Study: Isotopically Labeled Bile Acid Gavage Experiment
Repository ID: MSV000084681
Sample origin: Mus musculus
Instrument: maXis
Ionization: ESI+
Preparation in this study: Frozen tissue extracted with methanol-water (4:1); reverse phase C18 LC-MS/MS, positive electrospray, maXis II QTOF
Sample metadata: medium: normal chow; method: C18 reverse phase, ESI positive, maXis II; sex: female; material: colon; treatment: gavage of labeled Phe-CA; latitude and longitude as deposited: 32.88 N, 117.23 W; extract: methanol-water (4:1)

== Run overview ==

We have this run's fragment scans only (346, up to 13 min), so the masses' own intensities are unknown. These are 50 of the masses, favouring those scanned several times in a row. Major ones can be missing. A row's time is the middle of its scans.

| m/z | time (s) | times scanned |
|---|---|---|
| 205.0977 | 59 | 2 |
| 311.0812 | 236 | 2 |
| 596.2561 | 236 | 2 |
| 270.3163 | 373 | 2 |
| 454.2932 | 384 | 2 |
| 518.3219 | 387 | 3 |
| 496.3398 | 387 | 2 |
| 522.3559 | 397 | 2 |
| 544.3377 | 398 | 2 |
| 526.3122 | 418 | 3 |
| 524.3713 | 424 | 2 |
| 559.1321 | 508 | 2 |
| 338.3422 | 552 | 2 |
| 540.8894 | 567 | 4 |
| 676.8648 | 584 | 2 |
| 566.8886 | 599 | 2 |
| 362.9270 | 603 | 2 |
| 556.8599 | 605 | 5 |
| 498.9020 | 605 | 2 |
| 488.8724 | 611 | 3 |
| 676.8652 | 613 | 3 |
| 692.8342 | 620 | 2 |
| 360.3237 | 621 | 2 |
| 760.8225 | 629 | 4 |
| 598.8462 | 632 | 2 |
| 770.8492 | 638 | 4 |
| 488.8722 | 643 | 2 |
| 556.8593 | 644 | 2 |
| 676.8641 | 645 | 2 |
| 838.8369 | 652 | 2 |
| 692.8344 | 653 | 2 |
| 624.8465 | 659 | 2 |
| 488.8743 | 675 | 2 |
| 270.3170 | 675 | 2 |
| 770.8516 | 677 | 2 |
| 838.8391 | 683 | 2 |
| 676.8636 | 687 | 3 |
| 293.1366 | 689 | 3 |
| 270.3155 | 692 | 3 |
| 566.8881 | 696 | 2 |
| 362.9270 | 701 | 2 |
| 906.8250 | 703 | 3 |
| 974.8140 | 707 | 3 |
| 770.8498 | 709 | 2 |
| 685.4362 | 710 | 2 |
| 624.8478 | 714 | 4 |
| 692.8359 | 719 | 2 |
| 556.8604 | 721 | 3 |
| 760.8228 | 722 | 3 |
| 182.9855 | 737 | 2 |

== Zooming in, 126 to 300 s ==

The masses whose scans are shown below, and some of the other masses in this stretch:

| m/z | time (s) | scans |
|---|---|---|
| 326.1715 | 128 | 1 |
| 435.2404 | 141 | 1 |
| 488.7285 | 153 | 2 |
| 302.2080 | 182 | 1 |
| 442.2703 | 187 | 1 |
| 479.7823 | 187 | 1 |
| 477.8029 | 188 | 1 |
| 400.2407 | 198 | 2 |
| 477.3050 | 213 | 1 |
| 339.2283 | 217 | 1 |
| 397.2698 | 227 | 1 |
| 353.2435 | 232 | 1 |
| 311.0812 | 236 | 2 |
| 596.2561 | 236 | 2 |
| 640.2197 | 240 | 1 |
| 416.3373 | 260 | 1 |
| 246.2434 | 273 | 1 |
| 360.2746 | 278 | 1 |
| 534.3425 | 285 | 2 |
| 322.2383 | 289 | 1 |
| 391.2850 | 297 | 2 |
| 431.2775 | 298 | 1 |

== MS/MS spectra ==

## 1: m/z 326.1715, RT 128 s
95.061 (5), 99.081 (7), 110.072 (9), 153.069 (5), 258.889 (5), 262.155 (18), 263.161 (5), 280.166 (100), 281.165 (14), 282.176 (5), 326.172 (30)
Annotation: C15H24N3O5+; most likely C15H23N3O5 as [M+H]+. No structure assigned. Estimated probability 0.81.
Annotated peaks: 326.172 C15H24N3O5+ (precursor) | 280.166 C14H22N3O3+ (CH2O2 lost) | 262.155 C14H20N3O2+ (CH2O2 + H2O lost) | 110.072 C5H8N3+ | 99.081 C6H11O+ | 95.061 C5H7N2+
Possible structures for C15H23N3O5 [M+H]+ (probability): 20% O=C(O)CCCCCCCC(=O)NC(Cc1cnc[nH]1)C(=O)O (in silico) | 80% not listed

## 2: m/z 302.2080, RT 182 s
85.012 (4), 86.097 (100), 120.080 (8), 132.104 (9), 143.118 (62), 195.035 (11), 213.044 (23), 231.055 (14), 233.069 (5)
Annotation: Tentative composition C14H28N3O4+. Estimated probability 0.88.
Annotated peaks: 143.118 C7H15N2O+ (C7H13NO3 lost) | 120.080 C8H10N+ | 86.097 C5H12N+

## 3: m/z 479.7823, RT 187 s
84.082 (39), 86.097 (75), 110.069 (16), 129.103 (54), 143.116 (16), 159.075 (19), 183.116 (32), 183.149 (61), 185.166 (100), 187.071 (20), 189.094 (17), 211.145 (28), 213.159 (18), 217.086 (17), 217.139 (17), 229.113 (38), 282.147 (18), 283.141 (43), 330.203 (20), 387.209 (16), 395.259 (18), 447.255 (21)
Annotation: Small ions: 129.103 C6H13N2O+, 86.097 C5H12N+. Commonly read as 86.097 (leucine or isoleucine immonium), though other structures fit. No confident formula. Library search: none.

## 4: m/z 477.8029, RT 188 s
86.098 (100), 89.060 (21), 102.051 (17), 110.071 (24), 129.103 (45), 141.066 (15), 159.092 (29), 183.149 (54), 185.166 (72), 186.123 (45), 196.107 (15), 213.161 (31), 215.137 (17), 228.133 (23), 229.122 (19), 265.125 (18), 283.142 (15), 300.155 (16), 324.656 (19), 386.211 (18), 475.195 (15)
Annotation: Small ions: 159.092 C10H11N2+, 141.066 C6H9N2O2+, 129.103 C6H13N2O+, 110.071 C5H8N3+, 89.060 C4H9O2+. Commonly read as 159.092 (tryptophan immonium), 110.071 (histidine immonium), 89.060 (polyethylene glycol unit), though other structures fit. No confident formula. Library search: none.

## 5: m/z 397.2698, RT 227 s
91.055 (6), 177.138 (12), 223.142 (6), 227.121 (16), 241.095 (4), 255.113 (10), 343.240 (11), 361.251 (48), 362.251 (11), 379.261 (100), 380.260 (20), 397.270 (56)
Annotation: Composition C21H37N2O5+; not identified further. Estimated probability 0.93.
Annotated peaks: 397.270 C21H37N2O5+ (precursor) | 379.261 C21H35N2O4+ (H2O lost) | 361.251 C21H33N2O3+ (2 H2O lost) | 343.240 C21H31N2O2+ (3 H2O lost) | 91.055 C7H7+

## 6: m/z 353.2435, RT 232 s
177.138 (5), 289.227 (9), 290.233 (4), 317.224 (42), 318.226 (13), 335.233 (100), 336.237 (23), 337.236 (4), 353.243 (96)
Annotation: C19H33N2O4+; most likely C19H32N2O4 as [M+H]+. No structure assigned. Estimated probability 0.96.
Annotated peaks: 353.243 C19H33N2O4+ (precursor) | 335.233 C19H31N2O3+ (H2O lost) | 317.224 C19H29N2O2+ (2 H2O lost)

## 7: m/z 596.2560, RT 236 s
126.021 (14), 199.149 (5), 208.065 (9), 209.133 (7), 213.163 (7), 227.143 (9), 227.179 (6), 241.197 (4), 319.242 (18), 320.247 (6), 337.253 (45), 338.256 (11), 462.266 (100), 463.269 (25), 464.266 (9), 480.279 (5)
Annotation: Composition C26H46NO10S2+; not identified further. Estimated probability 0.97. Class: Steroids and steroid derivatives.
Annotated peaks: 464.266 C25H38NO7+ | 337.253 C24H33O+ | 319.242 C24H31+ | 241.197 C18H25+ | 227.143 C16H19O+ | 209.133 C16H17+ | 208.065 C7H14NO4S+ | 199.149 C15H19+

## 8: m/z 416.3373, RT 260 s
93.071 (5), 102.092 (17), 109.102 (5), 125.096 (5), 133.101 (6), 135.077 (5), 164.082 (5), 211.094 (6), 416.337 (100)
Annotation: Tentative composition C23H46NO5+. Estimated probability 0.50.
Annotated peaks: 416.337 C23H46NO5+ (precursor) | 133.101 C10H13+ | 125.096 C8H13O+ | 109.102 C8H13+ | 102.092 C5H12NO+
Possible structures for C23H46NO5 [M]+ (probability): 10% 2-hydroxyethyl-methyl-bis(2-octanoyloxyethyl)azanium, CCCCCCCC(=O)OCC[N+](C)(CCO)CCOC(=O)CCCCCCC | 90% not listed

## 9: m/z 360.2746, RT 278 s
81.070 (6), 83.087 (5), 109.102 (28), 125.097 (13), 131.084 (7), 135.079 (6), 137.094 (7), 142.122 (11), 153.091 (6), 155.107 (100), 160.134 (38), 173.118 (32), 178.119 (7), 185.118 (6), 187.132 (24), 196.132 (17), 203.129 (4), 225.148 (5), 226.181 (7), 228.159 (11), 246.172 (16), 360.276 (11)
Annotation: Composition C19H38NO5+; not identified further. Estimated probability 0.97.
Annotated peaks: 360.276 C19H38NO5+ (precursor) | 246.172 C12H24NO4+ (C7H14O lost) | 226.181 C13H24NO2+ (C6H14O3 lost) | 203.129 C10H19O4+ (C9H19NO lost) | 185.118 C10H17O3+ (C9H21NO2 lost) | 173.118 C9H17O3+ (C10H21NO2 lost) | 160.134 C8H18NO2+ | 155.107 C9H15O2+ | 153.091 C9H13O2+ | 125.097 C8H13O+ | 109.102 C8H13+ | 83.087 C6H11+ | 81.070 C6H9+

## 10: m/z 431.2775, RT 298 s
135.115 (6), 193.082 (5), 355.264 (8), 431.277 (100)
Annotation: Composition C24H40NaO5+; not identified further. Estimated probability 0.91.
Annotated peaks: 431.277 C24H40NaO5+ (precursor) | 355.264 C24H35O2+

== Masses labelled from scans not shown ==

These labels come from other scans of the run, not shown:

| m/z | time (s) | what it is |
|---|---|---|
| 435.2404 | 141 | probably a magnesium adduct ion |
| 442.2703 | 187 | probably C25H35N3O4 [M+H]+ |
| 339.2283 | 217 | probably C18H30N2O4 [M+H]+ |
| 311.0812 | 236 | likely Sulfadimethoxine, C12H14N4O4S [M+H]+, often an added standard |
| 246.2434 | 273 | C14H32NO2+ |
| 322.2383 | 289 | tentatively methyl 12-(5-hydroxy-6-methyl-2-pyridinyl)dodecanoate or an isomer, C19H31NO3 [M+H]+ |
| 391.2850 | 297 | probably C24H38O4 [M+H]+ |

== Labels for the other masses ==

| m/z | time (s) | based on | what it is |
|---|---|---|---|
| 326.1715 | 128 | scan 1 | probably C15H23N3O5 [M+H]+ |
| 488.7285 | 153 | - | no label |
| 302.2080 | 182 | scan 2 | tentatively C14H28N3O4+ |
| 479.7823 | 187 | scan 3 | no label |
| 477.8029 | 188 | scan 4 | no label |
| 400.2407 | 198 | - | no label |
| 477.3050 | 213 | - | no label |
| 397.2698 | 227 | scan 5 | C21H37N2O5+ |
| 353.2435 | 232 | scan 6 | probably C19H32N2O4 [M+H]+ |
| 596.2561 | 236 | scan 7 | C26H46NO10S2+ |
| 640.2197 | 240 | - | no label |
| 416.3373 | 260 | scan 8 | tentatively C23H46NO5+ |
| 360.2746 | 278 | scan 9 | C19H38NO5+ |
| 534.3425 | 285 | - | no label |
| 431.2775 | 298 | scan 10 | C24H40NaO5+ |